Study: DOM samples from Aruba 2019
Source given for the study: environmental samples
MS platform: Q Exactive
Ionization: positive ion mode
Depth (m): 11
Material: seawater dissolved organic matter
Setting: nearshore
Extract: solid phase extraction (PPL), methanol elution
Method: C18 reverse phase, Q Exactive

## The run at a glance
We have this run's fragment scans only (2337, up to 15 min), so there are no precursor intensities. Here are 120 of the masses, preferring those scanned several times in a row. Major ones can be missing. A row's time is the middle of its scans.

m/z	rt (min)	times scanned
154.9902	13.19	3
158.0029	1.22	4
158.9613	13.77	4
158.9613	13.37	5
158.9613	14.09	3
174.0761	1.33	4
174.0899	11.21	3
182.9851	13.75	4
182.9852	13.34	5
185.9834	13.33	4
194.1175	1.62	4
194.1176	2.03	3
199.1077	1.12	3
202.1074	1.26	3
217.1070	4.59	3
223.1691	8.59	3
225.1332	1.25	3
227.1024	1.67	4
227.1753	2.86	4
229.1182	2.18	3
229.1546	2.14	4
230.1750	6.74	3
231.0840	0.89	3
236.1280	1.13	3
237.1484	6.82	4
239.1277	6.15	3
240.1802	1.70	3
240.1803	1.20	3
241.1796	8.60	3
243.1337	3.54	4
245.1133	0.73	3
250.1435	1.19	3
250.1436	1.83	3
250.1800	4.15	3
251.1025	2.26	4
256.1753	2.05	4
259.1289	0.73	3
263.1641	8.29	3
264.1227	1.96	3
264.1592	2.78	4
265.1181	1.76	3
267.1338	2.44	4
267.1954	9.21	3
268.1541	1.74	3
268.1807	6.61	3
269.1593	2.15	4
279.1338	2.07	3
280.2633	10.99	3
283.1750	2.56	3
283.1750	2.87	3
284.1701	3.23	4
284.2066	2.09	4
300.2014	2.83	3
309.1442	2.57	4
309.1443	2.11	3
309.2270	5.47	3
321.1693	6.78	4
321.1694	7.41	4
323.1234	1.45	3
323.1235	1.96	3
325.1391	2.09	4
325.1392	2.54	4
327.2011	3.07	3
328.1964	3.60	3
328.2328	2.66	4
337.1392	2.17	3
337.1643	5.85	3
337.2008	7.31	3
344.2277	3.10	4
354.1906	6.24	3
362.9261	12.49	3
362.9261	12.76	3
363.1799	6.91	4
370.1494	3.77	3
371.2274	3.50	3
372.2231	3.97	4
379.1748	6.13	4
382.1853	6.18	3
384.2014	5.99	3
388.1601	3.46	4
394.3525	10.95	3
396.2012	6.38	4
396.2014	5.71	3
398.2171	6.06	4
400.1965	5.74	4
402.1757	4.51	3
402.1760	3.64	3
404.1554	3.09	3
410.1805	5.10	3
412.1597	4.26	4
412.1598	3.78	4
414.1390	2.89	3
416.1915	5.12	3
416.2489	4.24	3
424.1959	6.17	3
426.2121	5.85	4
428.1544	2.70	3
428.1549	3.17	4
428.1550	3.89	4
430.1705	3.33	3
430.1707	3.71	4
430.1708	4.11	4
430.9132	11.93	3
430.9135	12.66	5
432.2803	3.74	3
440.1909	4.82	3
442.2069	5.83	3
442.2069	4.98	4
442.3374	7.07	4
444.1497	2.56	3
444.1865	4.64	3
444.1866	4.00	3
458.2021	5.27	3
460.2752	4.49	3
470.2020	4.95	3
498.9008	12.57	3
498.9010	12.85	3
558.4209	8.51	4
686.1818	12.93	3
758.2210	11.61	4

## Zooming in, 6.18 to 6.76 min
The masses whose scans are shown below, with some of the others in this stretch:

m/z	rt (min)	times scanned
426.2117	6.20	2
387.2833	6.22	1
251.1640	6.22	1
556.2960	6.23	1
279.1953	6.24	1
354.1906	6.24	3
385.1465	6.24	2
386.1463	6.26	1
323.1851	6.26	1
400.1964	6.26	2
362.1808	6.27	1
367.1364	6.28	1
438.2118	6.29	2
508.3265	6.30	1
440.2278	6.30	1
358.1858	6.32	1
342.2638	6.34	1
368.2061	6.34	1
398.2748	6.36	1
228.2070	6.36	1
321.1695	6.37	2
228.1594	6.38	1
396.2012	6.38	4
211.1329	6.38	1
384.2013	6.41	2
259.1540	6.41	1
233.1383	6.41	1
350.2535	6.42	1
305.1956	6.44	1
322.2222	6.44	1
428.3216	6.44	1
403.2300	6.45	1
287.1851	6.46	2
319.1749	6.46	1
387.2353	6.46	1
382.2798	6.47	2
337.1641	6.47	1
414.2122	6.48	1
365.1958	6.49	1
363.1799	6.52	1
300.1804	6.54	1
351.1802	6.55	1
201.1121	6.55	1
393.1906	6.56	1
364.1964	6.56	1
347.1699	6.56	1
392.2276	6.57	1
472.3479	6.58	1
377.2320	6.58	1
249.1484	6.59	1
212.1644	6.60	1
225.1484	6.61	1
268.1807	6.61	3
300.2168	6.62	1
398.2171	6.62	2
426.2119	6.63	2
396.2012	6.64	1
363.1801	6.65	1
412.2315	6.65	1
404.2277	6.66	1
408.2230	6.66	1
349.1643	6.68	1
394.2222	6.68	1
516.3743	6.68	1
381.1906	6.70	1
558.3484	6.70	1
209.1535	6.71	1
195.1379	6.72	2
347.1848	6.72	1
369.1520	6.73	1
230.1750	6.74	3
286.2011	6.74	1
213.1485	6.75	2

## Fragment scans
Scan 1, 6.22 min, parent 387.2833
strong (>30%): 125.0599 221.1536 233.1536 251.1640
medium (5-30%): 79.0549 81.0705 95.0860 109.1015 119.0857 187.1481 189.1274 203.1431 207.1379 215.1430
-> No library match. Formula: undetermined. Fragments with one fitting formula: 125.0599 C7H9O2+, 119.0857 C9H11+, 109.1015 C8H13+, 95.0860 C7H11+.

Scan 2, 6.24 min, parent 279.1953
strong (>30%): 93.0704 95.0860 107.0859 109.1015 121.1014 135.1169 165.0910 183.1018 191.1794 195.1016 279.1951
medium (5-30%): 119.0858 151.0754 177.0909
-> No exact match. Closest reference: FA 18:3;O ([M+H-H2O]+ 277.2162), shifted by +1.9793 (+O -CH2). Ion formula C17H27O3+. The link is tentative.
Peaks:
m/z 93.0704 C7H9+
m/z 95.0860 C7H11+
m/z 107.0859 C8H11+
m/z 109.1015 C8H13+
m/z 119.0858 C9H11+
m/z 121.1014 C9H13+
m/z 135.1169 C10H15+
m/z 151.0754 C9H11O2+
m/z 165.0910 C10H13O2+
m/z 183.1018 C10H15O3+ loss of C7H12
m/z 195.1016 C11H15O3+ loss of C6H12
m/z 279.1951 C17H27O3+ precursor

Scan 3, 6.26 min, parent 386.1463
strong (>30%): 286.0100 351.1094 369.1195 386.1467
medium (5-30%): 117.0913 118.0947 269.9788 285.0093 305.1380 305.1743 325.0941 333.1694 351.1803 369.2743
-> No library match. Formula: undetermined. Precursor loses NH3 to 369.1195, H2O + NH3 to 351.1094. Fragments with one fitting formula: 117.0913 C6H13O2+.

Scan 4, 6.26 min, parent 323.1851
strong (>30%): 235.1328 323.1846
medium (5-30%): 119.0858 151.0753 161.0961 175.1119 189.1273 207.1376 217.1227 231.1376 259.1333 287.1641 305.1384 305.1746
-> Composition C18H27O5+; not identified further. Confidence 1.00.
Peaks:
m/z 119.0858 C9H11+
m/z 151.0753 C9H11O2+
m/z 161.0961 C11H13O+
m/z 175.1119 C12H15O+
m/z 189.1273 C13H17O+
m/z 207.1376 C13H19O2+
m/z 217.1227 C14H17O2+
m/z 231.1376 C15H19O2+ loss of C3H8O3
m/z 235.1328 C14H19O3+ loss of C4H8O2
m/z 259.1333 C16H19O3+
m/z 287.1641 C18H23O3+ loss of 2 H2O
m/z 305.1746 C18H25O4+ loss of H2O
m/z 323.1846 C18H27O5+ precursor

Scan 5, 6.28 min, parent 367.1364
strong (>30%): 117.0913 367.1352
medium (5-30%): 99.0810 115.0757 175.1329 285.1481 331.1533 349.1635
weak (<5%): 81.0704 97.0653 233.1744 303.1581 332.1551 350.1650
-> Composition C16H24NaO8+; not identified further. Another ion of the same compound would help confirm this. Confidence 0.91.
Peaks:
m/z 99.0810 C6H11O+
m/z 115.0757 C6H11O2+
m/z 117.0913 C6H13O2+
m/z 175.1329 C9H19O3+
m/z 367.1352 C16H24NaO8+ precursor

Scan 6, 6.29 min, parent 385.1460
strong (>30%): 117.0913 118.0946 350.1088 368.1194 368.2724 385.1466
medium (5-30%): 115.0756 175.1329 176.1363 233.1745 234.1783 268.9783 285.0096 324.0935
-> Composition C16H26NaO9+; not identified further. A better scan would help confirm this.

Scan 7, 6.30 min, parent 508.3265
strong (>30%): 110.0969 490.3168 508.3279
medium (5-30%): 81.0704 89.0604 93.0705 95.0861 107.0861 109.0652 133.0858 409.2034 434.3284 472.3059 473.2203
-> Ion C28H46NO7+, likely [M+H]+ of C28H45NO7; structure open. Confidence 0.80.
Peaks:
m/z 81.0704 C6H9+
m/z 93.0705 C7H9+
m/z 95.0861 C7H11+
m/z 107.0861 C8H11+
m/z 109.0652 C7H9O+
m/z 110.0969 C7H12N+
m/z 472.3059 C28H42NO5+ loss of 2 H2O
m/z 490.3168 C28H44NO6+ loss of H2O
m/z 508.3279 C28H46NO7+ precursor

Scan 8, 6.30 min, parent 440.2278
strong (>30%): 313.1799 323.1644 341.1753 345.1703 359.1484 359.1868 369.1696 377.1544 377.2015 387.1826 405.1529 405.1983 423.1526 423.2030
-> Ion C22H34NO8+, likely [M+NH4]+ of C22H30O8; structure open. Confidence 0.89.
Peaks:
m/z 313.1799 C20H25O3+
m/z 323.1644 C21H23O3+
m/z 341.1753 C21H25O4+
m/z 345.1703 C20H25O5+
m/z 359.1484 C20H23O6+
m/z 359.1868 C21H27O5+
m/z 369.1696 C22H25O5+
m/z 423.2030 C22H31O8+ loss of NH3

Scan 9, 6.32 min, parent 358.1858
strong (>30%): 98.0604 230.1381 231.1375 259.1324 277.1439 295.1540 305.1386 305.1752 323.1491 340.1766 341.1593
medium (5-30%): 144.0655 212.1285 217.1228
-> Composition C17H28NO7+; not identified further. Confidence 0.99.
Peaks:
m/z 212.1285 C11H18NO3+
m/z 217.1228 C14H17O2+
m/z 230.1381 C11H20NO4+
m/z 231.1375 C15H19O2+
m/z 259.1324 C16H19O3+
m/z 277.1439 C16H21O4+
m/z 295.1540 C16H23O5+ loss of CH5NO2
m/z 305.1386 C17H21O5+ loss of 2 H2O + NH3
m/z 323.1491 C17H23O6+ loss of H2O + NH3
m/z 340.1766 C17H26NO6+ loss of H2O
m/z 341.1593 C17H25O7+ loss of NH3

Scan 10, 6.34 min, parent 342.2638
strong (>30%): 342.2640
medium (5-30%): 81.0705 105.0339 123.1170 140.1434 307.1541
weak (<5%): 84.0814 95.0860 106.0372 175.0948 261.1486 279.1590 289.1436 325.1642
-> Composition C19H36NO4+; not identified further. Confidence 1.00. Class: Fatty Acyls.
Peaks:
m/z 81.0705 C6H9+
m/z 84.0814 C5H10N+
m/z 95.0860 C7H11+
m/z 105.0339 C7H5O+
m/z 123.1170 C9H15+
m/z 140.1434 C9H18N+
m/z 342.2640 C19H36NO4+ precursor

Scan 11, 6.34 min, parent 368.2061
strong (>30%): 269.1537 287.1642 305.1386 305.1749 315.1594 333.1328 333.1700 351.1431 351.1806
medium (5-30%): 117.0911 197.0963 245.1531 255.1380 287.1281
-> Ion C19H30NO6+, likely [M+NH4]+ of C19H26O6; structure open. Confidence 0.97.
Peaks:
m/z 117.0911 C6H13O2+
m/z 197.0963 C14H13O+
m/z 245.1531 C16H21O2+
m/z 255.1380 C17H19O2+
m/z 269.1537 C18H21O2+
m/z 287.1281 C17H19O4+
m/z 287.1642 C18H23O3+
m/z 305.1386 C17H21O5+
m/z 305.1749 C18H25O4+ loss of CH5NO2
m/z 315.1594 C19H23O4+ loss of 2 H2O + NH3
m/z 333.1700 C19H25O5+ loss of H2O + NH3
m/z 351.1806 C19H27O6+ loss of NH3

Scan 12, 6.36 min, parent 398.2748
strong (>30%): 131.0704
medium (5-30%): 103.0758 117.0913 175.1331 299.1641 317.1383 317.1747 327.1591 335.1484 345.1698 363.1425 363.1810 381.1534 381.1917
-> Ion C18H40NO8+, likely [M+NH4]+ of C18H36O8; structure open. Confidence 0.88.
Peaks:
m/z 103.0758 C5H11O2+
m/z 117.0913 C6H13O2+
m/z 131.0704 C6H11O3+
m/z 175.1331 C9H19O3+
Structure candidates for C18H36O8 [M+NH4]+, most likely first:
CC(O)COC(C)COC(C)COC(C)COC(C)COC(C)C(=O)O (in silico) (0.13)
CC(O)COC(C)COC(C)COC(C)C(=O)OC(C)COC(C)CO (0.04)
other (0.83)

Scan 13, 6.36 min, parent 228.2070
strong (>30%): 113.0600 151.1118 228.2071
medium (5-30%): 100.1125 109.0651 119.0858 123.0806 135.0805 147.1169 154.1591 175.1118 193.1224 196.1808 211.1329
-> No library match. Formula: undetermined. Precursor loses CH4O to 196.1808. Fragments with one fitting formula: 154.1591 C10H20N+, 100.1125 C6H14N+.

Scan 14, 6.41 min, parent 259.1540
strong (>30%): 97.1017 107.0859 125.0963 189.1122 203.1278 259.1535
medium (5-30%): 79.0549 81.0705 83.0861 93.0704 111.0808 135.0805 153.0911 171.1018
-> Composition C13H23O5+; not identified further. Confidence 1.00.
Peaks:
m/z 79.0549 C6H7+
m/z 81.0705 C6H9+
m/z 83.0861 C6H11+
m/z 93.0704 C7H9+
m/z 97.1017 C7H13+
m/z 107.0859 C8H11+
m/z 111.0808 C7H11O+
m/z 125.0963 C8H13O+
m/z 135.0805 C9H11O+
m/z 153.0911 C9H13O2+
m/z 171.1018 C9H15O3+ loss of C4H8O2
m/z 189.1122 C9H17O4+ loss of C4H6O
m/z 203.1278 C10H19O4+ loss of C3H4O
m/z 259.1535 C13H23O5+ precursor

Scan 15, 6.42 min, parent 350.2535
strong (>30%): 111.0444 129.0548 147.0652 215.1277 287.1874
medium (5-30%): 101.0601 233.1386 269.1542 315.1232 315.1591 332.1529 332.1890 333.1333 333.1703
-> Ion C17H36NO6+, likely [M+NH4]+ of C17H32O6; structure open.

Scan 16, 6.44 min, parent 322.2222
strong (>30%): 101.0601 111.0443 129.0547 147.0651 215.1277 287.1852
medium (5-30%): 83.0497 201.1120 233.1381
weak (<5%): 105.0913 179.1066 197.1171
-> Ion C15H32NO6+, likely [M+NH4]+ of C15H28O6; structure open. Confidence 0.99. Class: Fatty Acyls.
Peaks:
m/z 83.0497 C5H7O+
m/z 101.0601 C5H9O2+
m/z 111.0443 C6H7O2+
m/z 129.0547 C6H9O3+
m/z 147.0651 C6H11O4+
m/z 233.1381 C11H21O5+ loss of C4H11NO
m/z 287.1852 C15H27O5+ loss of H2O + NH3

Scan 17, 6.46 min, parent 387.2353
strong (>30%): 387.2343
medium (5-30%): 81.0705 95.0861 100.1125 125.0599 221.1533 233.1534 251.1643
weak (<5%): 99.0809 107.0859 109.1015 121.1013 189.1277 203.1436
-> Ion C18H36NaO7+, likely [M+Na]+ of C18H36O7; structure open. Confidence 0.91. Class: Organooxygen compounds. Another ion of the same compound would help confirm this.
Peaks:
m/z 81.0705 C6H9+
m/z 95.0861 C7H11+
m/z 99.0809 C6H11O+
m/z 107.0859 C8H11+
m/z 109.1015 C8H13+
m/z 121.1013 C9H13+
m/z 125.0599 C7H9O2+
m/z 189.1277 C13H17O+
m/z 203.1436 C14H19O+
m/z 233.1534 C15H21O2+
m/z 251.1643 C15H23O3+
m/z 387.2343 C18H36NaO7+ precursor

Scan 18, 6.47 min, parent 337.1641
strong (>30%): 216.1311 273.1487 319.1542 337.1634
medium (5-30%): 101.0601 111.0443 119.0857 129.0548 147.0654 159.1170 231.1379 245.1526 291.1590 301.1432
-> Ion C18H25O6+, likely [M+H]+ of C18H24O6; structure open. Confidence 0.76.
Peaks:
m/z 101.0601 C5H9O2+
m/z 111.0443 C6H7O2+
m/z 119.0857 C9H11+
m/z 129.0548 C6H9O3+
m/z 147.0654 C6H11O4+
m/z 159.1170 C12H15+
m/z 231.1379 C15H19O2+
m/z 273.1487 C17H21O3+ loss of CH2O2 + H2O
m/z 291.1590 C17H23O4+ loss of CH2O2
m/z 301.1432 C18H21O4+ loss of 2 H2O
m/z 319.1542 C18H23O5+ loss of H2O
m/z 337.1634 C18H25O6+ precursor

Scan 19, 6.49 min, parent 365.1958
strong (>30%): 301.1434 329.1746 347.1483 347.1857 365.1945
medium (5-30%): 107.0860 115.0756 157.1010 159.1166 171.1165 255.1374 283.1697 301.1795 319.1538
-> Ion C20H29O6+, likely [M+H]+ of C20H28O6; structure open. Confidence 0.87.
Peaks:
m/z 107.0860 C8H11+
m/z 115.0756 C6H11O2+
m/z 157.1010 C12H13+
m/z 159.1166 C12H15+
m/z 171.1165 C13H15+
m/z 255.1374 C17H19O2+
m/z 283.1697 C19H23O2+
m/z 301.1434 C18H21O4+
m/z 301.1795 C19H25O3+ loss of CH2O2 + H2O
m/z 319.1538 C18H23O5+ loss of C2H6O
m/z 329.1746 C20H25O4+ loss of 2 H2O
m/z 347.1857 C20H27O5+ loss of H2O
m/z 365.1945 C20H29O6+ precursor

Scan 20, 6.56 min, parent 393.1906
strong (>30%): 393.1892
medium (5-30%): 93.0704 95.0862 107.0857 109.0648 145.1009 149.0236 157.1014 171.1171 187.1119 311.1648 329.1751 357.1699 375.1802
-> Ion C21H29O7+, likely [M+H]+ of C21H28O7; structure open. Confidence 0.87.
Peaks:
m/z 93.0704 C7H9+
m/z 95.0862 C7H11+
m/z 107.0857 C8H11+
m/z 109.0648 C7H9O+
m/z 145.1009 C11H13+
m/z 149.0236 C8H5O3+
m/z 157.1014 C12H13+
m/z 171.1171 C13H15+
m/z 187.1119 C13H15O+
m/z 311.1648 C20H23O3+
m/z 329.1751 C20H25O4+ loss of CH2O2 + H2O
m/z 357.1699 C21H25O5+ loss of 2 H2O
m/z 375.1802 C21H27O6+ loss of H2O
m/z 393.1892 C21H29O7+ precursor

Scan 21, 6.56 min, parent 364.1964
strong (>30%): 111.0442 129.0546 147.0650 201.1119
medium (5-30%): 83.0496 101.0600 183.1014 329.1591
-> Tentatively 6-[4-(5-carboxypentanoyloxy)butoxy]-6-oxohexanoic acid, O=C(O)CCCCC(=O)OCCCCOC(=O)CCCCC(=O)O (C16H26O8, [M+NH4]+). Confidence 0.63. Class: Carboxylic acids and derivatives.
Peaks:
m/z 83.0496 C5H7O+
m/z 101.0600 C5H9O2+
m/z 111.0442 C6H7O2+
m/z 129.0546 C6H9O3+
m/z 147.0650 C6H11O4+
m/z 183.1014 C10H15O3+
m/z 201.1119 C10H17O4+
m/z 329.1591 C16H25O7+ loss of H2O + NH3
Structure candidates for C16H26O8 [M+NH4]+, most likely first:
6-[4-(5-carboxypentanoyloxy)butoxy]-6-oxohexanoic acid, O=C(O)CCCCC(=O)OCCCCOC(=O)CCCCC(=O)O (0.63)
6-[3-(5-carboxypentanoyloxy)butoxy]-6-oxohexanoic acid, CC(CCOC(=O)CCCCC(=O)O)OC(=O)CCCCC(=O)O (0.15)
other (0.22)

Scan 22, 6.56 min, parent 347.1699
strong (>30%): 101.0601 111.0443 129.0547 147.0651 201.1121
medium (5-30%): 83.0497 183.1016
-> Elutes with scan 21, and together they fit one molecule, C16H26O8, as [M+NH4]+ there and [M+H]+ here. So this ion is probably C16H27O8+.
Peaks:
m/z 83.0497 C5H7O+
m/z 101.0601 C5H9O2+
m/z 111.0443 C6H7O2+
m/z 129.0547 C6H9O3+
m/z 147.0651 C6H11O4+
m/z 183.1016 C10H15O3+
m/z 201.1121 C10H17O4+
Structure candidates for C16H26O8 [M+H]+, most likely first:
6-[4-(5-carboxypentanoyloxy)butoxy]-6-oxohexanoic acid, O=C(O)CCCCC(=O)OCCCCOC(=O)CCCCC(=O)O (0.46)
6-[3-(5-carboxypentanoyloxy)butoxy]-6-oxohexanoic acid, CC(CCOC(=O)CCCCC(=O)O)OC(=O)CCCCC(=O)O (0.15)
CC(COC(=O)CCCCC(=O)O)COC(=O)CCCCC(=O)O (0.05)
other (0.34)

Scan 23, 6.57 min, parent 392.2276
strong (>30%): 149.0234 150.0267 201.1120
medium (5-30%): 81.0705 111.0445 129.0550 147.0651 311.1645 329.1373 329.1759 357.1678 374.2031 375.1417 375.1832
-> Ion C18H34NO8+, likely [M+NH4]+ of C18H30O8; structure open. Confidence 0.88.
Peaks:
m/z 81.0705 C6H9+
m/z 111.0445 C6H7O2+
m/z 129.0550 C6H9O3+
m/z 147.0651 C6H11O4+
m/z 149.0234 C8H5O3+
m/z 201.1120 C10H17O4+

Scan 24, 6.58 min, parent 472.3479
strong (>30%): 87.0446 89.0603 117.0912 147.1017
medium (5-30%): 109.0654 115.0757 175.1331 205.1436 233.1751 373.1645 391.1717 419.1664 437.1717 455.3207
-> Ion C22H50NO9+, likely [M+NH4]+ of C22H46O9; structure open. Confidence 0.97. Class: Organooxygen compounds.
Peaks:
m/z 87.0446 C4H7O2+
m/z 89.0603 C4H9O2+
m/z 109.0654 C7H9O+
m/z 115.0757 C6H11O2+
m/z 117.0912 C6H13O2+
m/z 147.1017 C7H15O3+
m/z 175.1331 C9H19O3+
m/z 205.1436 C10H21O4+
m/z 233.1751 C12H25O4+
m/z 455.3207 C22H47O9+ loss of NH3

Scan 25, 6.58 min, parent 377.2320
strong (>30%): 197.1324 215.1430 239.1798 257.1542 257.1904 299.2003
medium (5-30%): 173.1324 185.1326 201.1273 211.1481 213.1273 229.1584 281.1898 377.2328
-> Composition C22H33O5+; not identified further. Confidence 1.00.
Peaks:
m/z 173.1324 C13H17+
m/z 185.1326 C14H17+
m/z 197.1324 C15H17+
m/z 201.1273 C14H17O+
m/z 211.1481 C16H19+
m/z 213.1273 C15H17O+
m/z 215.1430 C15H19O+
m/z 229.1584 C16H21O+
m/z 239.1798 C18H23+
m/z 257.1542 C17H21O2+
m/z 257.1904 C18H25O+
m/z 281.1898 C20H25O+
m/z 299.2003 C20H27O2+ loss of C2H6O3
m/z 377.2328 C22H33O5+ precursor

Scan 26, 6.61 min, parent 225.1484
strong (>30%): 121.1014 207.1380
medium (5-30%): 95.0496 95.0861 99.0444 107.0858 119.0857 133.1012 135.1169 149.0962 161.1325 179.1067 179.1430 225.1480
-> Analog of Walleminone (C=C1CC(O)C(O)C(C)C(=O)CC2C1CC2(C)C); mass difference -28.0313, -C2H4. Ion C13H21O3+, neutral C13H20O3. The formula is firmer than the structure.
Peaks:
m/z 95.0496 C6H7O+
m/z 95.0861 C7H11+
m/z 99.0444 C5H7O2+
m/z 107.0858 C8H11+
m/z 119.0857 C9H11+
m/z 121.1014 C9H13+
m/z 133.1012 C10H13+ loss of C3H8O3
m/z 135.1169 C10H15+ loss of C3H6O3
m/z 149.0962 C10H13O+ loss of C3H8O2
m/z 161.1325 C12H17+ loss of CH2O2 + H2O
m/z 179.1067 C11H15O2+ loss of C2H6O
m/z 179.1430 C12H19O+ loss of CH2O2
m/z 207.1380 C13H19O2+ loss of H2O
m/z 225.1480 C13H21O3+ precursor

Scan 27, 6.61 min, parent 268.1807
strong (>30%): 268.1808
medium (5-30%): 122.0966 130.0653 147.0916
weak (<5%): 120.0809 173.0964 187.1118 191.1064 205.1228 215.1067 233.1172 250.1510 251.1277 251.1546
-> Ion C17H22N3+, likely [M+H]+ of C17H21N3; structure open. A better scan would help confirm this. Confidence 0.92.
Peaks:
m/z 120.0809 C8H10N+
m/z 122.0966 C8H12N+
m/z 130.0653 C9H8N+
m/z 147.0916 C9H11N2+
m/z 251.1546 C17H19N2+ loss of NH3
m/z 268.1808 C17H22N3+ precursor

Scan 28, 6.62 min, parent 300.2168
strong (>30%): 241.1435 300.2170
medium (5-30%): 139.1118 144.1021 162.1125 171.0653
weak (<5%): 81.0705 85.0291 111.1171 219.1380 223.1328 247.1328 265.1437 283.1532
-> Composition C16H30NO4+; not identified further. Confidence 1.00. Class: Fatty Acyls.
Peaks:
m/z 139.1118 C9H15O+
m/z 144.1021 C7H14NO2+
m/z 162.1125 C7H16NO3+
m/z 171.0653 C8H11O4+
m/z 241.1435 C13H21O4+ loss of C3H9N
m/z 300.2170 C16H30NO4+ precursor

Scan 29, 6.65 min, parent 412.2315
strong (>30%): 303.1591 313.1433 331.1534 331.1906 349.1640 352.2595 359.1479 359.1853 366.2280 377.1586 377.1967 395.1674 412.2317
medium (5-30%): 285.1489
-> Ion formula probably C21H34NO7+. Confidence 0.76.
Peaks:
m/z 285.1489 C18H21O3+
m/z 303.1591 C18H23O4+
m/z 313.1433 C19H21O4+
m/z 331.1534 C19H23O5+
m/z 331.1906 C20H27O4+
m/z 349.1640 C19H25O6+
m/z 359.1853 C21H27O5+ loss of 2 H2O + NH3
m/z 366.2280 C20H32NO5+ loss of CH2O2
m/z 377.1967 C21H29O6+ loss of H2O + NH3
m/z 412.2317 C21H34NO7+ precursor

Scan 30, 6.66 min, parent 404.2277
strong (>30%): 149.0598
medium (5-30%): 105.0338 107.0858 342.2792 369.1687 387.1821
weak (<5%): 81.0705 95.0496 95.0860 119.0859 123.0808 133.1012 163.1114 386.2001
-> [M+NH4]+ of C19H30O8; a weak lead is O=C(OCCOCCOCCOCCOCCOCCO)c1ccccc1 or something close to it. Confidence 0.50. Class: Benzene and substituted derivatives.
Peaks:
m/z 81.0705 C6H9+
m/z 95.0496 C6H7O+
m/z 105.0338 C7H5O+
m/z 107.0858 C8H11+
m/z 123.0808 C8H11O+
m/z 149.0598 C9H9O2+
Structure candidates for C19H30O8 [M+NH4]+, most likely first:
O=C(OCCOCCOCCOCCOCCOCCO)c1ccccc1 (0.38)
other (0.62)

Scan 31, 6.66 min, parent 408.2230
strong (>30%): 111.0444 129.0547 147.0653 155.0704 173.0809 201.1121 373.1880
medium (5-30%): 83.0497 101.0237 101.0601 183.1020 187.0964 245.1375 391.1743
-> Ion C18H34NO9+, likely [M+NH4]+ of C18H30O9; structure open. Confidence 0.97.
Peaks:
m/z 83.0497 C5H7O+
m/z 101.0237 C4H5O3+
m/z 101.0601 C5H9O2+
m/z 111.0444 C6H7O2+
m/z 129.0547 C6H9O3+
m/z 147.0653 C6H11O4+
m/z 155.0704 C8H11O3+
m/z 173.0809 C8H13O4+
m/z 183.1020 C10H15O3+
m/z 187.0964 C9H15O4+
m/z 201.1121 C10H17O4+
Structure candidates for C18H30O9 [M+NH4]+, most likely first:
O=C(O)CCCCC(=O)OCCCCOC(=O)CCCCC(=O)OCCO (in silico) (0.13)
other (0.87)

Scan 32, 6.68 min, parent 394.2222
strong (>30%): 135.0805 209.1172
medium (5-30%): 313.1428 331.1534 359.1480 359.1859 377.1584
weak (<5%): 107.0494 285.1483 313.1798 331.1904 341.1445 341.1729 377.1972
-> [M+NH4]+ of C21H28O6; probably Bisphenol A bis(2,3-dihydroxypropyl) ether, CC(C)(c1ccc(OCC(O)CO)cc1)c1ccc(OCC(O)CO)cc1 or a near isomer. Confidence 0.89. Class: Benzene and substituted derivatives.
Peaks:
m/z 135.0805 C9H11O+
m/z 209.1172 C12H17O3+
m/z 331.1534 C19H23O5+
m/z 359.1859 C21H27O5+ loss of H2O + NH3
m/z 377.1972 C21H29O6+ loss of NH3
Structure candidates for C21H28O6 [M+NH4]+, most likely first:
Bisphenol A bis(2,3-dihydroxypropyl) ether, CC(C)(c1ccc(OCC(O)CO)cc1)c1ccc(OCC(O)CO)cc1 (0.44)
other (0.56)

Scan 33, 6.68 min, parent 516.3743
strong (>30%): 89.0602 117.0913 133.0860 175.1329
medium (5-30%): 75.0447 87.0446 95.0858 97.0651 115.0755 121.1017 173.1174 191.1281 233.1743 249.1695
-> Ion C24H54NO10+, likely [M+NH4]+ of C24H50O10; structure open. Confidence 0.97.
Peaks:
m/z 75.0447 C3H7O2+
m/z 87.0446 C4H7O2+
m/z 89.0602 C4H9O2+
m/z 95.0858 C7H11+
m/z 97.0651 C6H9O+
m/z 115.0755 C6H11O2+
m/z 117.0913 C6H13O2+
m/z 121.1017 C9H13+
m/z 133.0860 C6H13O3+
m/z 173.1174 C9H17O3+
m/z 175.1329 C9H19O3+
m/z 191.1281 C9H19O4+
m/z 233.1743 C12H25O4+
m/z 249.1695 C12H25O5+

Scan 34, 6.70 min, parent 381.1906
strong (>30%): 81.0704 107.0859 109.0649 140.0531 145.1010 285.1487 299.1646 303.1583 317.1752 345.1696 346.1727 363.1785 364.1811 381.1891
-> Ion C20H29O7+, likely [M+H]+ of C20H28O7; structure open. Confidence 0.89.
Peaks:
m/z 81.0704 C6H9+
m/z 107.0859 C8H11+
m/z 109.0649 C7H9O+
m/z 145.1010 C11H13+
m/z 285.1487 C18H21O3+
m/z 299.1646 C19H23O3+
m/z 317.1752 C19H25O4+ loss of CH2O2 + H2O
m/z 345.1696 C20H25O5+ loss of 2 H2O
m/z 381.1891 C20H29O7+ precursor

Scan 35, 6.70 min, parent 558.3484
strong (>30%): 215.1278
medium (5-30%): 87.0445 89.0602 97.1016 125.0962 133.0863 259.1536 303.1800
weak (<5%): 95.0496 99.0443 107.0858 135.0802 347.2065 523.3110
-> Ion C25H52NO12+, likely [M+NH4]+ of C25H48O12; structure open. Confidence 0.96.
Peaks:
m/z 87.0445 C4H7O2+
m/z 89.0602 C4H9O2+
m/z 97.1016 C7H13+
m/z 107.0858 C8H11+
m/z 125.0962 C8H13O+
m/z 133.0863 C6H13O3+
m/z 215.1278 C11H19O4+
m/z 259.1536 C13H23O5+
m/z 303.1800 C15H27O6+
m/z 523.3110 C25H47O11+ loss of H2O + NH3
Structure candidates for C25H48O12 [M+NH4]+, most likely first:
O=C(O)CCCCCCCC(=O)OCCOCCOCCOCCOCCOCCOCCOCCO (in silico) (0.13)
O=C(CCCCCCCC(=O)OCCOCCOCCOCCO)OCCOCCOCCOCCO (in silico) (0.09)
other (0.78)

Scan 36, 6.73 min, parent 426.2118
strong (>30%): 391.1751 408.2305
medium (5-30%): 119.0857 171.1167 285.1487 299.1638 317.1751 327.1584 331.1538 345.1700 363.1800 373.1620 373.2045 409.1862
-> Ion C21H32NO8+, likely [M+NH4]+ of C21H28O8; structure open. Confidence 0.93.
Peaks:
m/z 119.0857 C9H11+
m/z 171.1167 C13H15+
m/z 285.1487 C18H21O3+
m/z 299.1638 C19H23O3+
m/z 317.1751 C19H25O4+
m/z 331.1538 C19H23O5+
m/z 345.1700 C20H25O5+
m/z 363.1800 C20H27O6+ loss of CH5NO2
m/z 391.1751 C21H27O7+ loss of H2O + NH3
m/z 409.1862 C21H29O8+ loss of NH3

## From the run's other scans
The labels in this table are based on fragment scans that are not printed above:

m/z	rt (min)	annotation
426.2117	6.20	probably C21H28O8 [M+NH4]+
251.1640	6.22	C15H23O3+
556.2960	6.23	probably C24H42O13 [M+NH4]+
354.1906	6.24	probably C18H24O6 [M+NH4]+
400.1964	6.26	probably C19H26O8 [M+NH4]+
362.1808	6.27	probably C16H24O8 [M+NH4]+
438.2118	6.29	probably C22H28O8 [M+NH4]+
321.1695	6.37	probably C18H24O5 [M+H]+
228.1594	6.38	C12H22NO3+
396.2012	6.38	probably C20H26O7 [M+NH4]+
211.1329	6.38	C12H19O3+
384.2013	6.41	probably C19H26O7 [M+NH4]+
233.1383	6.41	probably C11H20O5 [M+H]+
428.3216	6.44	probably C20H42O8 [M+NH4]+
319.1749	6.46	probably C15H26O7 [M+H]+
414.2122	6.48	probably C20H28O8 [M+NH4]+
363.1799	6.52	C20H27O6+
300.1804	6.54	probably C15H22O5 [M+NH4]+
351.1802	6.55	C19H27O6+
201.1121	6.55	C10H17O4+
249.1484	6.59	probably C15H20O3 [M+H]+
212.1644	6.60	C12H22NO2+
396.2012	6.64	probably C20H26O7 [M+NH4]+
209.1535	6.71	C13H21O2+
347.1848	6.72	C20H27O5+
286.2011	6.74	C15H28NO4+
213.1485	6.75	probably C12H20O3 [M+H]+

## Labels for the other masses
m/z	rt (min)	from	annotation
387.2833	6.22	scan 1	unassigned
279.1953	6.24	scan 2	C17H27O3+
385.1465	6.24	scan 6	probably C16H26NaO9+
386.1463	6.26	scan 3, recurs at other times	unassigned (perhaps background, or a peak's tail)
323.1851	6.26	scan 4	C18H27O5+
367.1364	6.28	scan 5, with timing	probably [M+Na]+ of the molecule that gives 362.1808 (C16H24O8)
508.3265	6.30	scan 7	probably C28H45NO7 [M+H]+
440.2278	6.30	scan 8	probably C22H30O8 [M+NH4]+
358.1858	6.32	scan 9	C17H28NO7+
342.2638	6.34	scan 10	C19H36NO4+
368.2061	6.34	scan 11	probably C19H26O6 [M+NH4]+
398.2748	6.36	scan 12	probably C18H36O8 [M+NH4]+
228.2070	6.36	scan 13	unassigned
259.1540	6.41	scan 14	C13H23O5+
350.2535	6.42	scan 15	probably C17H32O6 [M+NH4]+
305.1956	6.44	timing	probably [M+H]+ of the molecule that gives 322.2222 (C15H28O6)
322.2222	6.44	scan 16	probably C15H28O6 [M+NH4]+
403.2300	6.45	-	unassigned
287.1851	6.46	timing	probably [M+H-H2O]+ of the molecule that gives 322.2222 (C15H28O6)
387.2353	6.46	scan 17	probably C18H36O7 [M+Na]+
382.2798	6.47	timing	probably [M+NH4]+ of the molecule that gives 387.2353 (C18H36O7)
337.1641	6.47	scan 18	probably C18H24O6 [M+H]+
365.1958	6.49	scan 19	probably C20H28O6 [M+H]+
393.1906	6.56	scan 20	probably C21H28O7 [M+H]+
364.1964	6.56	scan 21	tentatively 6-[4-(5-carboxypentanoyloxy)butoxy]-6-oxohexanoic acid, C16H26O8 [M+NH4]+, usually a lab contaminant
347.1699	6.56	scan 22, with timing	probably [M+H]+ of the molecule that gives 364.1964 (C16H26O8), usually a lab contaminant
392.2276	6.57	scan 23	probably C18H30O8 [M+NH4]+
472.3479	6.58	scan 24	probably C22H46O9 [M+NH4]+
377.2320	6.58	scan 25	C22H33O5+
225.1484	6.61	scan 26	C13H21O3+
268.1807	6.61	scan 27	probably C17H21N3 [M+H]+
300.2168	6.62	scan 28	C16H30NO4+
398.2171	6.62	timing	probably [M+NH4]+ of the molecule that gives 381.1906 (C20H28O7)
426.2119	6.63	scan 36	probably C21H28O8 [M+NH4]+
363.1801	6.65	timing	probably [M+H-H2O]+ of the molecule that gives 381.1906 (C20H28O7)
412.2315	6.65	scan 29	tentatively C21H34NO7+
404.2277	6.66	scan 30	tentatively O=C(OCCOCCOCCOCCOCCOCCO)c1ccccc1 or an isomer, C19H30O8 [M+NH4]+, usually a lab contaminant
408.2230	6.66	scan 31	probably C18H30O9 [M+NH4]+
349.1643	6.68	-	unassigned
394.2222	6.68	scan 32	likely Bisphenol A bis(2,3-dihydroxypropyl) ether or an isomer, C21H28O6 [M+NH4]+, usually a lab contaminant
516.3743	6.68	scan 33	probably C24H50O10 [M+NH4]+
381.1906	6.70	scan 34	probably C20H28O7 [M+H]+
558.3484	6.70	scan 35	probably C25H48O12 [M+NH4]+
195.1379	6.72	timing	probably [M+H-H2O]+ of the molecule that gives 213.1485 (C12H20O3)
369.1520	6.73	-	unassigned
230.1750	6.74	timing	probably [M+NH4]+ of the molecule that gives 213.1485 (C12H20O3)

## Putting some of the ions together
- At 6.27 min, 2 masses probably come from one molecule, C16H24O8: 362.1808 [M+NH4]+ and 367.1364 [M+Na]+.
- At 6.44 min, 3 masses probably come from one molecule, C15H28O6: 322.2222 [M+NH4]+, 305.1956 [M+H]+ and 287.1851 [M+H-H2O]+.
- At 6.46 min, 2 masses probably come from one molecule, C18H36O7: 387.2353 [M+Na]+ and 382.2798 [M+NH4]+.
- At 6.56 min, 2 masses probably come from one molecule, tentatively 6-[4-(5-carboxypentanoyloxy)butoxy]-6-oxohexanoic acid (C16H26O8), usually a lab contaminant: 364.1964 [M+NH4]+ and 347.1699 [M+H]+.
- At 6.70 min, 3 masses probably come from one molecule, C20H28O7: 381.1906 [M+H]+, 398.2171 [M+NH4]+ and 363.1801 [M+H-H2O]+.
- At 6.75 min, 3 masses probably come from one molecule, C12H20O3: 213.1485 [M+H]+, 230.1750 [M+NH4]+ and 195.1379 [M+H-H2O]+.